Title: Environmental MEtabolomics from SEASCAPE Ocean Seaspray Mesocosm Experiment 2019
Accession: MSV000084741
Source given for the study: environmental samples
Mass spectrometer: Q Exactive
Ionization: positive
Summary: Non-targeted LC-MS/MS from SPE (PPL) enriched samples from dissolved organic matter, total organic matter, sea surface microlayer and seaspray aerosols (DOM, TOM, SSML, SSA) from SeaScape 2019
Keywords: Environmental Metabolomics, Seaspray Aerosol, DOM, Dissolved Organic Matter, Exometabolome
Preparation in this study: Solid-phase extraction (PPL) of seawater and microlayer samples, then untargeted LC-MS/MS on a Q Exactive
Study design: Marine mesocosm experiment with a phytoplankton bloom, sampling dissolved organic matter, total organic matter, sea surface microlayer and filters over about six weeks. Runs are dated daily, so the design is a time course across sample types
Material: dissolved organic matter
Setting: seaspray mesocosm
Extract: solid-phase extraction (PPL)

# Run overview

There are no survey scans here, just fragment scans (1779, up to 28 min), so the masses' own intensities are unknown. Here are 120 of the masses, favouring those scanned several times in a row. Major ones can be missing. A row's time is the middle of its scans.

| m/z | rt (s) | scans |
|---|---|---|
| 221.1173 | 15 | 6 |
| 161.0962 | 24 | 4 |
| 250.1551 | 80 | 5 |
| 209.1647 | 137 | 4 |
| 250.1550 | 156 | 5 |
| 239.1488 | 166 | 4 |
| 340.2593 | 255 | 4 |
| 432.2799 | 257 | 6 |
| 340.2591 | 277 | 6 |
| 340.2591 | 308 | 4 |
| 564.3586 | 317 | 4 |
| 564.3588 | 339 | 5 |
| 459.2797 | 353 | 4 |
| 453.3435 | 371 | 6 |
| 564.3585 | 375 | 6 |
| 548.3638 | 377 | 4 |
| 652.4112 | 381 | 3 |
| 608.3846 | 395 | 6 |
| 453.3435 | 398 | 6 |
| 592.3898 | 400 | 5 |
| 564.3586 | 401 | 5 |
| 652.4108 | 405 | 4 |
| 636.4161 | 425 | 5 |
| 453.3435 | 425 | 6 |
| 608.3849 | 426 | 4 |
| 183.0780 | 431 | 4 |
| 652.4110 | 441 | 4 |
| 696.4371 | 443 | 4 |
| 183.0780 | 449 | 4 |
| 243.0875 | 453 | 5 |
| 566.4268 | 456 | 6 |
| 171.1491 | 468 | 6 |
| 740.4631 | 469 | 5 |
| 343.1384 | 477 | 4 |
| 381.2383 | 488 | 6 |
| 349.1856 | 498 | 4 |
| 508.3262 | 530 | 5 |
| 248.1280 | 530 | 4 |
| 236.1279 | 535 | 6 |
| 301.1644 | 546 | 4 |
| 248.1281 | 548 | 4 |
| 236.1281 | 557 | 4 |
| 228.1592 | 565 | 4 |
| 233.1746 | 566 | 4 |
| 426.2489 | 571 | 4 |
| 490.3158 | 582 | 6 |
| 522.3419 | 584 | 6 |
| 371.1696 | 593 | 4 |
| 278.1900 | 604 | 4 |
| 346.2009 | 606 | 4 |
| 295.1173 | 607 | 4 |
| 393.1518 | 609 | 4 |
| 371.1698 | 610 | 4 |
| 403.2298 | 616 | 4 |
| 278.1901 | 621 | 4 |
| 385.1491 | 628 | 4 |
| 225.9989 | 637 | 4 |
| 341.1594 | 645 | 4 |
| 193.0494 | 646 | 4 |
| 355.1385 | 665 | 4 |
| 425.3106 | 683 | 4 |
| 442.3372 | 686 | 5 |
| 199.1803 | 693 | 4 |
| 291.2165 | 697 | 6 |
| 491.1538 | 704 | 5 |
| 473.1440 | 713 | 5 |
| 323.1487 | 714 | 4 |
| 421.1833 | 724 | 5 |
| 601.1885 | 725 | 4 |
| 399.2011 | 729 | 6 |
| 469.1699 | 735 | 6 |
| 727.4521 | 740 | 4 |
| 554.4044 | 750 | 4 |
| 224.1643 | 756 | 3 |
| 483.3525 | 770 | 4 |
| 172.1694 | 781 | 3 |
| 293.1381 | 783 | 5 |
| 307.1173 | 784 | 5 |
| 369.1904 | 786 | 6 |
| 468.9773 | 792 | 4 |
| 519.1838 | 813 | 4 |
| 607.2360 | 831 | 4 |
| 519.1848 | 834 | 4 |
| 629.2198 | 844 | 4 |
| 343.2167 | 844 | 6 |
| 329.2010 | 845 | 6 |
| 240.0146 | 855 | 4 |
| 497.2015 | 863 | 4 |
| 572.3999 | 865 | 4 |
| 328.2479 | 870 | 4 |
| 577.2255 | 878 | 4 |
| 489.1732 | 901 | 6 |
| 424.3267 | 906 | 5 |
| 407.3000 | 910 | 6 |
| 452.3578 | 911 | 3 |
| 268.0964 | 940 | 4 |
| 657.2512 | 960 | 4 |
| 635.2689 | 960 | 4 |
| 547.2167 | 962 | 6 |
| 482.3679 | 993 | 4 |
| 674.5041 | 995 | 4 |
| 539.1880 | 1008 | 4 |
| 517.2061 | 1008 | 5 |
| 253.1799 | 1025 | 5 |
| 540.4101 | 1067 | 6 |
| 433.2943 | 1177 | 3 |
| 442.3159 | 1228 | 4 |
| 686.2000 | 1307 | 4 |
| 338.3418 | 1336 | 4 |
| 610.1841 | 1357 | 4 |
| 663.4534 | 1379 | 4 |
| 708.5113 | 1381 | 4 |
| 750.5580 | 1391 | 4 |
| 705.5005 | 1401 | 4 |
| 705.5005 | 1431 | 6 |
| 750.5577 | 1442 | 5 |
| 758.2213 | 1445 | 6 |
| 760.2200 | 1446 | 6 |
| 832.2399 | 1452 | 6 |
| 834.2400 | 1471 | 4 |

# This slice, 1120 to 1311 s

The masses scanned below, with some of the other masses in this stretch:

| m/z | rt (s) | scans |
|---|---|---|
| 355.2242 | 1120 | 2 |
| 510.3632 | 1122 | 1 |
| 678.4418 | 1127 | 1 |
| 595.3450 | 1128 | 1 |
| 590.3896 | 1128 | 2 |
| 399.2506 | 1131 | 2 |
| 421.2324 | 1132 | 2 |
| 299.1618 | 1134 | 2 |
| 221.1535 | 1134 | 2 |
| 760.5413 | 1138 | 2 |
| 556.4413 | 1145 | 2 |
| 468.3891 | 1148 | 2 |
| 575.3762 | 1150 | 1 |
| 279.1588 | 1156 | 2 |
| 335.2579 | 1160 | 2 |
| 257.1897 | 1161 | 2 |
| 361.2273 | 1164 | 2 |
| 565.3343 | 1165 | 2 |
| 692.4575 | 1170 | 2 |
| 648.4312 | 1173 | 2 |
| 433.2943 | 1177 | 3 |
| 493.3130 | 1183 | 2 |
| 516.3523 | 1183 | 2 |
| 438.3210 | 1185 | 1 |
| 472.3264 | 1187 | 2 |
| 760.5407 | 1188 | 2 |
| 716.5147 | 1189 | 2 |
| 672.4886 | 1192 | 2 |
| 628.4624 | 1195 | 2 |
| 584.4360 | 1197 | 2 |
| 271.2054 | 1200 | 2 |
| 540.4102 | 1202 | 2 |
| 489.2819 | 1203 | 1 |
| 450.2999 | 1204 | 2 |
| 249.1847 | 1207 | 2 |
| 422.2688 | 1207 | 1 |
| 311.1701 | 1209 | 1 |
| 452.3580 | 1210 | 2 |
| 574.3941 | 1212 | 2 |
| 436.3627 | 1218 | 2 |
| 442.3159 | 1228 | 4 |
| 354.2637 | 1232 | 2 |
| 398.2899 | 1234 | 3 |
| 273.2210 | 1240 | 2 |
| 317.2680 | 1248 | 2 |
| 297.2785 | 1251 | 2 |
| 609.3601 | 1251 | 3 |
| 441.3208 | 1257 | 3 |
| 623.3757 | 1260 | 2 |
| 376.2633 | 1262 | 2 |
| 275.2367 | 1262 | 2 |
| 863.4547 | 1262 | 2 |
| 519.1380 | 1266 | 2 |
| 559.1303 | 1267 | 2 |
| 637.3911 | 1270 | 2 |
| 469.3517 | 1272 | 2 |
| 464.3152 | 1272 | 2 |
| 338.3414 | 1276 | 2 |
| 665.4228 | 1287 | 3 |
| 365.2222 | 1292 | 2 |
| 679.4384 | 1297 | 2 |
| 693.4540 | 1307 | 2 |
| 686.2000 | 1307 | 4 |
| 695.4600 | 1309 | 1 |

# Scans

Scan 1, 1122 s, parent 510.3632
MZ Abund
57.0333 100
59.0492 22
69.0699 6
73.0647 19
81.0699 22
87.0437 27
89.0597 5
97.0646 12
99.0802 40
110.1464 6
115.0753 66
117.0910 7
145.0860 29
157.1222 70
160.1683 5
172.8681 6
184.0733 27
Ion formula probably C25H52NO9+. Estimated probability 0.57.
Peak assignments:
  m/z 160.1683 C9H22NO+
  m/z 157.1222 C9H17O2+
  m/z 145.0860 C7H13O3+
  m/z 117.0910 C6H13O2+
  m/z 115.0753 C6H11O2+
  m/z 99.0802 C6H11O+
  m/z 97.0646 C6H9O+
  m/z 89.0597 C4H9O2+
  m/z 87.0437 C4H7O2+
  m/z 81.0699 C6H9+
  m/z 73.0647 C4H9O+
  m/z 69.0699 C5H9+
  m/z 59.0492 C3H7O+
  m/z 57.0333 C3H5O+

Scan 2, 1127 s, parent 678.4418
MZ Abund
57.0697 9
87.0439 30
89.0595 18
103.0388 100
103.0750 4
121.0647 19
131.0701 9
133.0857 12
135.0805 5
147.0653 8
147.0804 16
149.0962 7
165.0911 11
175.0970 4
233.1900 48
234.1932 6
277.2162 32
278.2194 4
Ion C34H64NO12+, likely [M+NH4]+ of C34H60O12; structure open. Estimated probability 0.98.
Peak assignments:
  m/z 277.2162 C18H29O2+
  m/z 233.1900 C16H25O+
  m/z 165.0911 C10H13O2+
  m/z 149.0962 C10H13O+
  m/z 147.0804 C10H11O+
  m/z 147.0653 C6H11O4+
  m/z 135.0805 C9H11O+
  m/z 133.0857 C6H13O3+
  m/z 131.0701 C6H11O3+
  m/z 121.0647 C8H9O+
  m/z 103.0388 C4H7O3+
  m/z 89.0595 C4H9O2+
  m/z 87.0439 C4H7O2+
  m/z 57.0697 C4H9+
Structure candidates for C34H60O12 [M+NH4]+, most likely first:
  CC(C)(C)CC(C)(C)c1ccc(OCCOCCOCCOCCOCCOCCOCCOCCOCCOCC(=O)O)cc1 (in silico) 0.13
  CCCCCCCCc1ccc(OCCOCCOCCOCCOCCOCCOCCOCCOCCOCC(=O)O)cc1 0.09
  not listed 0.78

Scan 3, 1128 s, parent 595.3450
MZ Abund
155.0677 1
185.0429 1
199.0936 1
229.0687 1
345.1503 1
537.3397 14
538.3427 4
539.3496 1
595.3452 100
Ion C30H52NaO10+, likely [M+Na]+ of C30H52O10; structure open. Estimated probability 0.98.
Peak assignments:
  m/z 595.3452 precursor
  m/z 345.1503 C14H26NaO8+
  m/z 229.0687 C8H14NaO6+
  m/z 199.0936 C8H16NaO4+
  m/z 155.0677 C6H12NaO3+
Structure candidates for C30H52O10 [M+Na]+, most likely first:
  CCCCCCCCc1ccc(OCCOCCOCCOCCOCCOCCOCCOCC(=O)O)cc1 0.34
  CC(C)(C)CC(C)(C)c1ccc(OCCOCCOCCOCCOCCOCCOCCOCC(=O)O)cc1 (in silico) 0.10
  not listed 0.56

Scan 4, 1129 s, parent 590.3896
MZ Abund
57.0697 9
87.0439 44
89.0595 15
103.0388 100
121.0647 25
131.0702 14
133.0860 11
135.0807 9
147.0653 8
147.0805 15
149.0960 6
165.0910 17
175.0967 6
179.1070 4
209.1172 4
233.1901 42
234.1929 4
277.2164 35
Elutes with scan 3, and the two masses fit one molecule, C30H52O10, as [M+Na]+ there and [M+NH4]+ here. The ion is then C30H56NO10+.
Peak assignments:
  m/z 277.2164 C18H29O2+
  m/z 233.1901 C16H25O+
  m/z 209.1172 C12H17O3+
  m/z 175.0967 C8H15O4+
  m/z 165.0910 C10H13O2+
  m/z 149.0960 C10H13O+
  m/z 147.0805 C10H11O+
  m/z 147.0653 C6H11O4+
  m/z 135.0807 C9H11O+
  m/z 133.0860 C6H13O3+
  m/z 131.0702 C6H11O3+
  m/z 121.0647 C8H9O+
  m/z 103.0388 C4H7O3+
  m/z 89.0595 C4H9O2+
  m/z 87.0439 C4H7O2+
  m/z 57.0697 C4H9+
Structure candidates for C30H52O10 [M+NH4]+, most likely first:
  CC(C)(C)CC(C)(C)c1ccc(OCCOCCOCCOCCOCCOCCOCCOCC(=O)O)cc1 (in silico) 0.18
  CCCCCCCCc1ccc(OCCOCCOCCOCCOCCOCCOCCOCC(=O)O)cc1 0.07
  not listed 0.75

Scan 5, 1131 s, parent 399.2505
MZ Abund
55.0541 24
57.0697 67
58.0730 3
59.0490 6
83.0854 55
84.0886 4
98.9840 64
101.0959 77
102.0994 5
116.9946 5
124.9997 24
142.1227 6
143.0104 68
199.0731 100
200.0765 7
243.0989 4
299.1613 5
[M+H]+, C18H39O7P, CCCCOCCOP(=O)(OCCOCCCC)OCCOCCCC, Tri(butoxyethyl)phosphate [level 2] A positional isomer or stereoisomer could give the same spectrum. Compound class: Organic phosphoric acids and derivatives.
Peak assignments:
  m/z 299.1613 C12H28O6P+
  m/z 243.0989 C8H20O6P+
  m/z 199.0731 C6H16O5P+
  m/z 143.0104 C2H8O5P+
  m/z 124.9997 C2H6O4P+
  m/z 101.0959 C6H13O+
  m/z 98.9840 H4O4P+
  m/z 83.0854 C6H11+
  m/z 59.0490 C3H7O+
  m/z 57.0697 C4H9+
  m/z 55.0541 C4H7+

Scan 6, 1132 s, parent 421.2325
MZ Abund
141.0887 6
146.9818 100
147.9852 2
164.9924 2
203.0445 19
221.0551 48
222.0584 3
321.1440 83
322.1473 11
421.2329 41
Elutes with scan 5, and together they fit one molecule, C18H39O7P, as [M+H]+ there and [M+Na]+ here. The ion is then C18H39NaO7P+.
Peak assignments:
  m/z 421.2329 precursor
  m/z 321.1440 C12H27NaO6P+
  m/z 221.0551 C6H15NaO5P+
  m/z 203.0445 C6H13NaO4P+
  m/z 146.9818 C2H5NaO4P+
  m/z 141.0887 C6H14NaO2+
Structure candidates for C18H39O7P [M+Na]+, most likely first:
  Tri(butoxyethyl)phosphate, CCCCOCCOP(=O)(OCCOCCCC)OCCOCCCC 0.17
  not listed 0.83

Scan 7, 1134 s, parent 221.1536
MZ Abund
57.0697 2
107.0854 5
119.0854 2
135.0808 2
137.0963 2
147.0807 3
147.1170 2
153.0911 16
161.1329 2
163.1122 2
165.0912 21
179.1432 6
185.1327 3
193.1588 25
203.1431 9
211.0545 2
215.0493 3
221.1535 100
Ion formula C14H21O2+; adduct and structure open. Estimated probability 1.00.
Peak assignments:
  m/z 221.1535 precursor
  m/z 203.1431 C14H19O+ (loss of H2O)
  m/z 193.1588 C13H21O+ (loss of CO)
  m/z 185.1327 C14H17+ (loss of 2 H2O)
  m/z 179.1432 C12H19O+ (loss of C2H2O)
  m/z 165.0912 C10H13O2+ (loss of C4H8)
  m/z 163.1122 C11H15O+ (loss of C3H6O)
  m/z 161.1329 C12H17+ (loss of C2H4O2)
  m/z 153.0911 C9H13O2+ (loss of C5H8)
  m/z 147.1170 C11H15+ (loss of C3H6O2)
  m/z 147.0807 C10H11O+ (loss of C4H10O)
  m/z 137.0963 C9H13O+ (loss of C5H8O)
  m/z 135.0808 C9H11O+ (loss of C5H10O)
  m/z 119.0854 C9H11+
  m/z 107.0854 C8H11+
  m/z 57.0697 C4H9+

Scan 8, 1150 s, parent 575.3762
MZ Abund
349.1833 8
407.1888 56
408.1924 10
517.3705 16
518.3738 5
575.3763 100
Ion C28H56NaO10+, likely [M+Na]+ of C28H56O10; structure open. Estimated probability 0.99. Likely class: Carboxylic acids and derivatives.
Peak assignments:
  m/z 575.3763 precursor
  m/z 517.3705 C26H54NaO8+ (loss of C2H2O2)
  m/z 407.1888 C16H32NaO10+
  m/z 349.1833 C14H30NaO8+
Structure candidates for C28H56O10 [M+Na]+, most likely first:
  CCCCCCCCCCCCOCCOCCOCCOCCOCCOCCOCCOCC(=O)O 0.45
  CCCCCCCCCCCCOC(=O)COCCOCCOCCOCCOCCOCCOCCO (in silico) 0.05
  not listed 0.50

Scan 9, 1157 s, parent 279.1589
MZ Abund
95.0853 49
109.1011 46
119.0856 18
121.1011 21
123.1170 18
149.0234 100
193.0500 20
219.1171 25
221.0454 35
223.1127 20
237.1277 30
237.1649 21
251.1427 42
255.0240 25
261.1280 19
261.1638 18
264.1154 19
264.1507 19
Ion formula C16H23O4+; adduct and structure open. Estimated probability 1.00.
Peak assignments:
  m/z 193.0500 C10H9O4+ (loss of C6H14)
  m/z 149.0234 C8H5O3+
  m/z 123.1170 C9H15+
  m/z 121.1011 C9H13+
  m/z 119.0856 C9H11+
  m/z 109.1011 C8H13+
  m/z 95.0853 C7H11+

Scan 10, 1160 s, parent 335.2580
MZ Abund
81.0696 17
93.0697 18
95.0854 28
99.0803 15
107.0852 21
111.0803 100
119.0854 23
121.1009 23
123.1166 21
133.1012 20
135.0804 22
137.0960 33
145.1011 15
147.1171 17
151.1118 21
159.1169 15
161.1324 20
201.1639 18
Ion formula C21H35O3+; adduct and structure open. Estimated probability 1.00.
Peak assignments:
  m/z 201.1639 C15H21+
  m/z 161.1324 C12H17+
  m/z 159.1169 C12H15+
  m/z 151.1118 C10H15O+
  m/z 147.1171 C11H15+
  m/z 145.1011 C11H13+
  m/z 137.0960 C9H13O+
  m/z 135.0804 C9H11O+
  m/z 133.1012 C10H13+
  m/z 123.1166 C9H15+
  m/z 121.1009 C9H13+
  m/z 119.0854 C9H11+
  m/z 111.0803 C7H11O+
  m/z 107.0852 C8H11+
  m/z 99.0803 C6H11O+
  m/z 95.0854 C7H11+
  m/z 93.0697 C7H9+
  m/z 81.0696 C6H9+

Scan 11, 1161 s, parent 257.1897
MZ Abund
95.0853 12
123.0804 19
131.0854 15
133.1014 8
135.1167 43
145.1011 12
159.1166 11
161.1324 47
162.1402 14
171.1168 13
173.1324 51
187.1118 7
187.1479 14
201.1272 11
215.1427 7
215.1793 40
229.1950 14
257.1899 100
Ion formula C18H25O+; adduct and structure open. Estimated probability 1.00.
Peak assignments:
  m/z 257.1899 precursor
  m/z 229.1950 C17H25+ (loss of CO)
  m/z 215.1793 C16H23+ (loss of C2H2O)
  m/z 215.1427 C15H19O+ (loss of C3H6)
  m/z 201.1272 C14H17O+ (loss of C4H8)
  m/z 187.1479 C14H19+ (loss of C4H6O)
  m/z 187.1118 C13H15O+ (loss of C5H10)
  m/z 173.1324 C13H17+ (loss of C5H8O)
  m/z 171.1168 C13H15+ (loss of C5H10O)
  m/z 162.1402 C12H18+•
  m/z 161.1324 C12H17+ (loss of C6H8O)
  m/z 159.1166 C12H15+ (loss of C6H10O)
  m/z 145.1011 C11H13+
  m/z 135.1167 C10H15+
  m/z 133.1014 C10H13+
  m/z 131.0854 C10H11+
  m/z 123.0804 C8H11O+
  m/z 95.0853 C7H11+

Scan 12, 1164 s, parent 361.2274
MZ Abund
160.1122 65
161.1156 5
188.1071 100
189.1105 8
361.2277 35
Ion C24H29N2O+, likely [M+H]+ of C24H28N2O; structure open. Estimated probability 0.96.
Peak assignments:
  m/z 361.2277 precursor
  m/z 188.1071 C12H14NO+
  m/z 160.1122 C11H14N+
Structure candidates for C24H28N2O [M+H]+, most likely first:
  CN1C(=CC2C(=O)C(C)(C)c3ccccc3N2C)C(C)(C)c2ccccc21 0.26
  CN1C2=CC3(OC2C(C)(C)c2ccccc21)N(C)c1ccccc1C3(C)C 0.11
  CN(C)c1ccc(C=C2CCCC(=Cc3ccc(N(C)C)cc3)C2=O)cc1 0.05
  not listed 0.58

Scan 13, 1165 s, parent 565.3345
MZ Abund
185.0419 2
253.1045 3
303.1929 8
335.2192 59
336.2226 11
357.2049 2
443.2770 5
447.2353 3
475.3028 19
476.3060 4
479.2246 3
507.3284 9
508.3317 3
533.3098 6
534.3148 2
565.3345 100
Ion C29H50NaO9+, likely [M+Na]+ of C29H50O9; structure open. Estimated probability 0.97.
Peak assignments:
  m/z 565.3345 precursor
  m/z 507.3284 C27H48NaO7+ (loss of C2H2O2)
  m/z 479.2246 C23H36NaO9+ (loss of C6H14)
  m/z 475.3028 C26H44NaO6+ (loss of C3H6O3)
  m/z 447.2353 C23H36NaO7+
  m/z 335.2192 C18H32NaO4+
  m/z 303.1929 C17H28NaO3+
  m/z 253.1045 C11H18NaO5+

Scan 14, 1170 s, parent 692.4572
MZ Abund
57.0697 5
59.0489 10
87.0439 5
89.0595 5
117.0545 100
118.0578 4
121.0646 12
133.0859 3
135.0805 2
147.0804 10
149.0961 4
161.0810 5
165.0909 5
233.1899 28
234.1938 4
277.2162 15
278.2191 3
Ion C35H66NO12+, likely [M+NH4]+ of C35H62O12; structure open. Estimated probability 1.00. Likely class: Benzene and substituted derivatives.
Peak assignments:
  m/z 277.2162 C18H29O2+
  m/z 233.1899 C16H25O+
  m/z 165.0909 C10H13O2+
  m/z 161.0810 C7H13O4+
  m/z 149.0961 C10H13O+
  m/z 147.0804 C10H11O+
  m/z 121.0646 C8H9O+
  m/z 117.0545 C5H9O3+
  m/z 89.0595 C4H9O2+
  m/z 87.0439 C4H7O2+
  m/z 59.0489 C3H7O+
  m/z 57.0697 C4H9+
Structure candidates for C35H62O12 [M+NH4]+, most likely first:
  COC(=O)COCCOCCOCCOCCOCCOCCOCCOCCOCCOc1ccc(C(C)(C)CC(C)(C)C)cc1 (in silico) 0.20
  CCCCCCCCc1ccc(OCCOCCOCCOCCOCCOCCOCCOCCOCCOCC(=O)OC)cc1 0.06
  not listed 0.74

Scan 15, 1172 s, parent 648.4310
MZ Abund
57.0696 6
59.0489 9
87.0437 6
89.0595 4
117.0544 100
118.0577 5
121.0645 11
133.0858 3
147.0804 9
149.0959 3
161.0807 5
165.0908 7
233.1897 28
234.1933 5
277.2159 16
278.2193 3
Ion C33H62NO11+, likely [M+NH4]+ of C33H58O11; structure open. Estimated probability 1.00. Likely class: Benzene and substituted derivatives.
Peak assignments:
  m/z 277.2159 C18H29O2+
  m/z 233.1897 C16H25O+
  m/z 165.0908 C10H13O2+
  m/z 161.0807 C7H13O4+
  m/z 147.0804 C10H11O+
  m/z 121.0645 C8H9O+
  m/z 117.0544 C5H9O3+
  m/z 89.0595 C4H9O2+
  m/z 87.0437 C4H7O2+
  m/z 59.0489 C3H7O+
  m/z 57.0696 C4H9+
Structure candidates for C33H58O11 [M+NH4]+, most likely first:
  COC(=O)COCCOCCOCCOCCOCCOCCOCCOCCOc1ccc(C(C)(C)CC(C)(C)C)cc1 (in silico) 0.19
  CCCCCCCCc1ccc(OCCOCCOCCOCCOCCOCCOCCOCCOCC(=O)OC)cc1 0.04
  not listed 0.77

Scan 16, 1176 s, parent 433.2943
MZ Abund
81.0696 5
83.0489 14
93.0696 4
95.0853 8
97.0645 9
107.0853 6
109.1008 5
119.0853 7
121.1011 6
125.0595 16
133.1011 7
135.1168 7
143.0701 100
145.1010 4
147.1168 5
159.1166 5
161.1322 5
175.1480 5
Ion formula C26H41O5+; adduct and structure open. Estimated probability 1.00.
Peak assignments:
  m/z 175.1480 C13H19+
  m/z 161.1322 C12H17+
  m/z 159.1166 C12H15+
  m/z 147.1168 C11H15+
  m/z 145.1010 C11H13+
  m/z 143.0701 C7H11O3+
  m/z 135.1168 C10H15+
  m/z 133.1011 C10H13+
  m/z 125.0595 C7H9O2+
  m/z 121.1011 C9H13+
  m/z 119.0853 C9H11+
  m/z 109.1008 C8H13+
  m/z 107.0853 C8H11+
  m/z 97.0645 C6H9O+
  m/z 95.0853 C7H11+
  m/z 93.0696 C7H9+
  m/z 83.0489 C5H7O+
  m/z 81.0696 C6H9+

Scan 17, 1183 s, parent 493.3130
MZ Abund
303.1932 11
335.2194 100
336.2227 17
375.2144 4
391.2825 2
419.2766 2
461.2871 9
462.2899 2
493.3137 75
Ion C26H46NaO7+, likely [M+Na]+ of C26H46O7; structure open. Estimated probability 0.98.
Peak assignments:
  m/z 493.3137 precursor
  m/z 461.2871 C25H42NaO6+ (loss of CH4O)
  m/z 335.2194 C18H32NaO4+
  m/z 303.1932 C17H28NaO3+

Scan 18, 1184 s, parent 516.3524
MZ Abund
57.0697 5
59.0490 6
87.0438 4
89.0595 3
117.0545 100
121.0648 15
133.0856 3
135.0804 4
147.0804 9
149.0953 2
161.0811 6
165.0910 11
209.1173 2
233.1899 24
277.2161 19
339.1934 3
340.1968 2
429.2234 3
Ion C27H50NO8+, likely [M+NH4]+ of C27H46O8; structure open. Estimated probability 0.98. Likely class: Benzene and substituted derivatives.
Peak assignments:
  m/z 277.2161 C18H29O2+
  m/z 233.1899 C16H25O+
  m/z 165.0910 C10H13O2+
  m/z 161.0811 C7H13O4+
  m/z 147.0804 C10H11O+
  m/z 121.0648 C8H9O+
  m/z 117.0545 C5H9O3+
  m/z 87.0438 C4H7O2+
  m/z 59.0490 C3H7O+
  m/z 57.0697 C4H9+
Structure candidates for C27H46O8 [M+NH4]+, most likely first:
  COC(=O)COCCOCCOCCOCCOCCOc1ccc(C(C)(C)CC(C)(C)C)cc1 (in silico) 0.23
  not listed 0.77

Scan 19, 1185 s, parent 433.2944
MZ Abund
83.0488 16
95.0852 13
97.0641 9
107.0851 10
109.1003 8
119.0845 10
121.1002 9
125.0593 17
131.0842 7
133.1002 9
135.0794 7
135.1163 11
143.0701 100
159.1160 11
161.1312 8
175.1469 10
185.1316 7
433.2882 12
Ion formula C26H41O5+; adduct and structure open. Estimated probability 1.00.
Peak assignments:
  m/z 185.1316 C14H17+
  m/z 175.1469 C13H19+
  m/z 159.1160 C12H15+
  m/z 143.0701 C7H11O3+
  m/z 135.1163 C10H15+
  m/z 135.0794 C9H11O+
  m/z 133.1002 C10H13+
  m/z 125.0593 C7H9O2+
  m/z 121.1002 C9H13+
  m/z 119.0845 C9H11+
  m/z 109.1003 C8H13+
  m/z 107.0851 C8H11+
  m/z 97.0641 C6H9O+
  m/z 95.0852 C7H11+
  m/z 83.0488 C5H7O+

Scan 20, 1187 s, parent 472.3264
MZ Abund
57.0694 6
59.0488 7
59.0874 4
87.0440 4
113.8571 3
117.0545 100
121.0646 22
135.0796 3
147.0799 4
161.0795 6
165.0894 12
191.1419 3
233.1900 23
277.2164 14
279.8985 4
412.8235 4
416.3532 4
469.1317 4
Ion C25H46NO7+, likely [M+NH4]+ of C25H42O7; structure open. Estimated probability 0.95. Likely class: Benzene and substituted derivatives.
Peak assignments:
  m/z 277.2164 C18H29O2+
  m/z 233.1900 C16H25O+
  m/z 147.0799 C10H11O+
  m/z 121.0646 C8H9O+
  m/z 117.0545 C5H9O3+
  m/z 59.0488 C3H7O+
  m/z 57.0694 C4H9+
Structure candidates for C25H42O7 [M+NH4]+, most likely first:
  COC(=O)COCCOCCOCCOCCOc1ccc(C(C)(C)CC(C)(C)C)cc1 (in silico) 0.21
  CCCCCCCCc1ccc(OCCOCCOCCOCCOCC(=O)OC)cc1 0.04
  not listed 0.75

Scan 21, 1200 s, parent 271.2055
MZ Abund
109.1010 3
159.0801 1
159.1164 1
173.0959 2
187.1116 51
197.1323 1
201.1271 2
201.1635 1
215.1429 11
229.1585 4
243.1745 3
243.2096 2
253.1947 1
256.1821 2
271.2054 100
Ion formula C19H27O+; adduct and structure open. Estimated probability 1.00.
Peak assignments:
  m/z 271.2054 precursor
  m/z 243.1745 C17H23O+ (loss of C2H4)
  m/z 229.1585 C16H21O+ (loss of C3H6)
  m/z 215.1429 C15H19O+ (loss of C4H8)
  m/z 201.1271 C14H17O+ (loss of C5H10)
  m/z 187.1116 C13H15O+ (loss of C6H12)
  m/z 109.1010 C8H13+

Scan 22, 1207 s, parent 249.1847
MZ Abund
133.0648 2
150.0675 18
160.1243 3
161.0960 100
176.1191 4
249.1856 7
Ion formula C16H25O2+; adduct and structure open. Estimated probability 0.96.
Peak assignments:
  m/z 249.1856 precursor
  m/z 161.0960 C11H13O+ (loss of C5H12O)
  m/z 150.0675 C9H10O2+•

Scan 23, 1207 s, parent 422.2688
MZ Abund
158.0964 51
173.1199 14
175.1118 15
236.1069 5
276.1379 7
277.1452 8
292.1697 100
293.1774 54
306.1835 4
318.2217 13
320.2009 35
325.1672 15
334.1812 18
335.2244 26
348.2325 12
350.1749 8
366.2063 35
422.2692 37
Ion C27H36NO3+, likely [M+H]+ of C27H35NO3; structure open. Estimated probability 0.70.
Peak assignments:
  m/z 422.2692 precursor
  m/z 366.2063 C23H28NO3+ (loss of C4H8)
  m/z 350.1749 C22H24NO3+ (loss of C5H12)
  m/z 348.2325 C24H30NO+ (loss of C3H6O2)
  m/z 335.2244 C23H29NO+•
  m/z 325.1672 C20H23NO3+•
  m/z 320.2009 C22H26NO+
  m/z 318.2217 C23H28N+
  m/z 293.1774 C20H23NO+•
  m/z 292.1697 C20H22NO+
  m/z 276.1379 C19H18NO+
  m/z 236.1069 C16H14NO+
  m/z 175.1118 C12H15O+
  m/z 173.1199 C12H15N+•
  m/z 158.0964 C11H12N+

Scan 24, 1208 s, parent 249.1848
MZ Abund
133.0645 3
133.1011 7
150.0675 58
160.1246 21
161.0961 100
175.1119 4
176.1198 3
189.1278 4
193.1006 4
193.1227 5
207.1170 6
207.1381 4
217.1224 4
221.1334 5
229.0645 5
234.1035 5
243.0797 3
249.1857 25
Ion formula C16H25O2+; adduct and structure open. Estimated probability 0.96.
Peak assignments:
  m/z 249.1857 precursor
  m/z 193.1227 C12H17O2+ (loss of C4H8)
  m/z 161.0961 C11H13O+ (loss of C5H12O)
  m/z 160.1246 C12H16+•
  m/z 150.0675 C9H10O2+•
  m/z 133.1011 C10H13+

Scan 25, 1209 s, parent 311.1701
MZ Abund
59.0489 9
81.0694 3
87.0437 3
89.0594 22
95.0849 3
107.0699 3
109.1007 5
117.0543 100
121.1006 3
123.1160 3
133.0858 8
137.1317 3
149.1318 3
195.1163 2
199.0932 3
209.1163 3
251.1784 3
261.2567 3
[M+H]+ of C13H26O8; a weak lead is COC(=O)COCCOCCOCCOCCOCCO or something close to it. Estimated probability 0.52. Likely class: Carboxylic acids and derivatives.
Peak assignments:
  m/z 133.0858 C6H13O3+
  m/z 117.0543 C5H9O3+
  m/z 109.1007 C8H13+
  m/z 89.0594 C4H9O2+
  m/z 59.0489 C3H7O+
Structure candidates for C13H26O8 [M+H]+, most likely first:
  COC(=O)COCCOCCOCCOCCOCCO 0.36
  not listed 0.64

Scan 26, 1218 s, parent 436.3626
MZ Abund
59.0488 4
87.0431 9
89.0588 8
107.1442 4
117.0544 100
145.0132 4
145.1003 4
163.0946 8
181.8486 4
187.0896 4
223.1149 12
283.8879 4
Ion C23H50NO6+, likely [M+NH4]+ of C23H46O6; structure open. Estimated probability 0.95.
Peak assignments:
  m/z 117.0544 C5H9O3+
  m/z 87.0431 C4H7O2+
  m/z 59.0488 C3H7O+
Structure candidates for C23H46O6 [M+NH4]+, most likely first:
  CCCCCCCCCCCCCCOCCOCCOCCOCC(=O)OC (in silico) 0.20
  not listed 0.80

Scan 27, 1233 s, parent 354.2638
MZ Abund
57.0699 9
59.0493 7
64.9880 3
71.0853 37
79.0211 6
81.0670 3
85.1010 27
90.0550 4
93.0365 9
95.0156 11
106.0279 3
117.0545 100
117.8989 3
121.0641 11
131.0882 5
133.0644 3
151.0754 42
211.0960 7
Ion C20H36NO4+, likely [M+NH4]+ of C20H32O4; structure open. Estimated probability 0.97.
Peak assignments:
  m/z 211.0960 C11H15O4+
  m/z 151.0754 C9H11O2+
  m/z 121.0641 C8H9O+
  m/z 117.0545 C5H9O3+
  m/z 85.1010 C6H13+
  m/z 71.0853 C5H11+
  m/z 59.0493 C3H7O+
  m/z 57.0699 C4H9+

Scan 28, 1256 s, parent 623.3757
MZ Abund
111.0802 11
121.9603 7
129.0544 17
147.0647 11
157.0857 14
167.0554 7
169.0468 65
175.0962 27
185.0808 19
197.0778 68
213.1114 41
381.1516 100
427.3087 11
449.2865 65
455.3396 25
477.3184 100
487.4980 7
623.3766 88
Ion formula probably C32H56NaO10+. Estimated probability 0.51.
Peak assignments:
  m/z 623.3766 precursor
  m/z 477.3184 C26H46NaO6+
  m/z 449.2865 C24H42NaO6+
  m/z 381.1516 C17H26NaO8+
  m/z 213.1114 C11H17O4+
  m/z 197.0778 C8H14NaO4+
  m/z 185.0808 C9H13O4+
  m/z 175.0962 C8H15O4+
  m/z 169.0468 C6H10NaO4+
  m/z 167.0554 C5H11O6+
  m/z 157.0857 C8H13O3+
  m/z 147.0647 C6H11O4+
  m/z 129.0544 C6H9O3+
  m/z 111.0802 C7H11O+

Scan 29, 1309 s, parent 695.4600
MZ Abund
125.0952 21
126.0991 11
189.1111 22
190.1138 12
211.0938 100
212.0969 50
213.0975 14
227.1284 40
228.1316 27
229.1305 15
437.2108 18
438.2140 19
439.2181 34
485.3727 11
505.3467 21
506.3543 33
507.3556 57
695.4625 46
Ion formula probably C37H69NaO8P+. This ion alone may not settle the call.

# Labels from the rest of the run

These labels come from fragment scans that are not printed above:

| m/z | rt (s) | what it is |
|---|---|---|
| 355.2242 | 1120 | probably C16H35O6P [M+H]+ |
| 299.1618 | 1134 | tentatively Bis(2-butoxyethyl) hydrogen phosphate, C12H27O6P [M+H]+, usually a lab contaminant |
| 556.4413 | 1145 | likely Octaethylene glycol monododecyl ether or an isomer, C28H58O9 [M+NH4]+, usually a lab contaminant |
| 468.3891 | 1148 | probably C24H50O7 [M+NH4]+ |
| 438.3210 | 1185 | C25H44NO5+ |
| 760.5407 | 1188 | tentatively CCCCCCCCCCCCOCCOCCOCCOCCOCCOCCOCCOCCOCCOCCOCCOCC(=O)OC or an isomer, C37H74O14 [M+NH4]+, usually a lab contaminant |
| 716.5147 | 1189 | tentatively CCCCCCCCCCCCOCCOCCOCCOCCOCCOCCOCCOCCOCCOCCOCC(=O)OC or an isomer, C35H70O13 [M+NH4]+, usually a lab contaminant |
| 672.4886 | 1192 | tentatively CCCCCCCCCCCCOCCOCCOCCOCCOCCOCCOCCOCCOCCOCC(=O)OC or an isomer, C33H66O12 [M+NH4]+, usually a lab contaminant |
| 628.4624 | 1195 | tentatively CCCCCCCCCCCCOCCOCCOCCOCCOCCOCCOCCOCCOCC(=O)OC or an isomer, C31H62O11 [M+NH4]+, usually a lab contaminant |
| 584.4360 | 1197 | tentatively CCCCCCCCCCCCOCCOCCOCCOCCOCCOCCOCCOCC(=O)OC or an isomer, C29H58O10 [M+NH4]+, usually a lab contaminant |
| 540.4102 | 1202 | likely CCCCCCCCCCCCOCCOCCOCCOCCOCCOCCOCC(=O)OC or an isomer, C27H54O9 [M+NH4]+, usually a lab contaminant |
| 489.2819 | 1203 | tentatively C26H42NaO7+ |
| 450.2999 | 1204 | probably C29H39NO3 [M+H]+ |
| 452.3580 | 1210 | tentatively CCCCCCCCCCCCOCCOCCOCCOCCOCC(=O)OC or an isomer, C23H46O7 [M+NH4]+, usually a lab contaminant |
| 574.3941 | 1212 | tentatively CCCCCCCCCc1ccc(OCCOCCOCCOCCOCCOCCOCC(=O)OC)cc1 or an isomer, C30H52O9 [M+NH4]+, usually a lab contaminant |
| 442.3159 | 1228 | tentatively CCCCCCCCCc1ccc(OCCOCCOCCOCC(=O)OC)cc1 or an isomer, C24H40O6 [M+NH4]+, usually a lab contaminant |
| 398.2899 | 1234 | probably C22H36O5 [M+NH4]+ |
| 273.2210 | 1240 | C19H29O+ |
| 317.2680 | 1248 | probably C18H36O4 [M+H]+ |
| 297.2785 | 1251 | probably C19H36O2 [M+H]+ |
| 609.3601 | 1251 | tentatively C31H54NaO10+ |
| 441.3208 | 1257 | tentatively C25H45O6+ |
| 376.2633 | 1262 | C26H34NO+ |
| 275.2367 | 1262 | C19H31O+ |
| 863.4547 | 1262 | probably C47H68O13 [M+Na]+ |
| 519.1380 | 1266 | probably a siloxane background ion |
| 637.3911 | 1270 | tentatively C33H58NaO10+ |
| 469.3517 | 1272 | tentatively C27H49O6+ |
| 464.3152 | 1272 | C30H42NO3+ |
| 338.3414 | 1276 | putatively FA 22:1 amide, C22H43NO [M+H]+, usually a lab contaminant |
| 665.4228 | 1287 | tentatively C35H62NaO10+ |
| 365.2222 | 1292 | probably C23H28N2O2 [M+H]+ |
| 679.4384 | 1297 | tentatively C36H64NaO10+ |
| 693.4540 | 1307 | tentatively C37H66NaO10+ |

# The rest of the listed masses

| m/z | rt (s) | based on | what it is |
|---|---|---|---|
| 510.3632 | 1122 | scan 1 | tentatively C25H52NO9+ |
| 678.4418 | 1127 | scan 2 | probably C34H60O12 [M+NH4]+ |
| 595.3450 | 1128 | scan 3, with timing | probably [M+Na]+ of the molecule that gives 590.3896 (C30H52O10) |
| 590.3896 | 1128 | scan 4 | probably C30H52O10 [M+NH4]+ |
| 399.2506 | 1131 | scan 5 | putatively Tri(butoxyethyl)phosphate, C18H39O7P [M+H]+, usually a lab contaminant |
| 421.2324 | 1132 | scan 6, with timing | probably [M+Na]+ of the molecule that gives 399.2506 (putatively Tri(butoxyethyl)phosphate), usually a lab contaminant |
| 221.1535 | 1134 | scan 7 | C14H21O2+ |
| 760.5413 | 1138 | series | likely a PEG-type polymer or detergent, one of a series 44.026 Da apart in neutral mass |
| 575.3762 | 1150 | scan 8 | probably C28H56O10 [M+Na]+ |
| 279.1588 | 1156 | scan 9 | C16H23O4+ |
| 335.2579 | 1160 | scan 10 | C21H35O3+ |
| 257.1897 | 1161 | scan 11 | C18H25O+ |
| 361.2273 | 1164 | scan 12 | probably C24H28N2O [M+H]+ |
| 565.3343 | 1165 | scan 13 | probably C29H50O9 [M+Na]+ |
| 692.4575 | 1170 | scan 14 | probably C35H62O12 [M+NH4]+, in a PEG-type series, so probably a contaminant |
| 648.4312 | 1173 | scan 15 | probably C33H58O11 [M+NH4]+, in a PEG-type series, so probably a contaminant |
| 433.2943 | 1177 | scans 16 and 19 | C26H41O5+ |
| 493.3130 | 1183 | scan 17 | probably C26H46O7 [M+Na]+ |
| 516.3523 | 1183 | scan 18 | probably C27H46O8 [M+NH4]+, in a PEG-type series, so probably a contaminant |
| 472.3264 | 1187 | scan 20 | probably C25H42O7 [M+NH4]+, in a PEG-type series, so probably a contaminant |
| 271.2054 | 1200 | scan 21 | C19H27O+ |
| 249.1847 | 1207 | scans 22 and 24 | C16H25O2+ |
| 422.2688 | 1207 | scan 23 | probably C27H35NO3 [M+H]+ |
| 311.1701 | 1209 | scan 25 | tentatively COC(=O)COCCOCCOCCOCCOCCO or an isomer, C13H26O8 [M+H]+, usually a lab contaminant |
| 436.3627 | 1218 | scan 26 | probably C23H46O6 [M+NH4]+ |
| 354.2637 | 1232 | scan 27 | probably C20H32O4 [M+NH4]+ |
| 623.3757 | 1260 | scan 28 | tentatively C32H56NaO10+ |
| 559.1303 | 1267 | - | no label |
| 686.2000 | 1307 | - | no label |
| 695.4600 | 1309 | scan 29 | tentatively C37H69NaO8P+ |

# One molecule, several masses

- At 1128 s, 2 masses probably come from one molecule, C30H52O10: 590.3896 [M+NH4]+ and 595.3450 [M+Na]+.
- At 1131 s, 2 masses probably come from one molecule, putatively Tri(butoxyethyl)phosphate (C18H39O7P), usually a lab contaminant: 399.2506 [M+H]+ and 421.2324 [M+Na]+.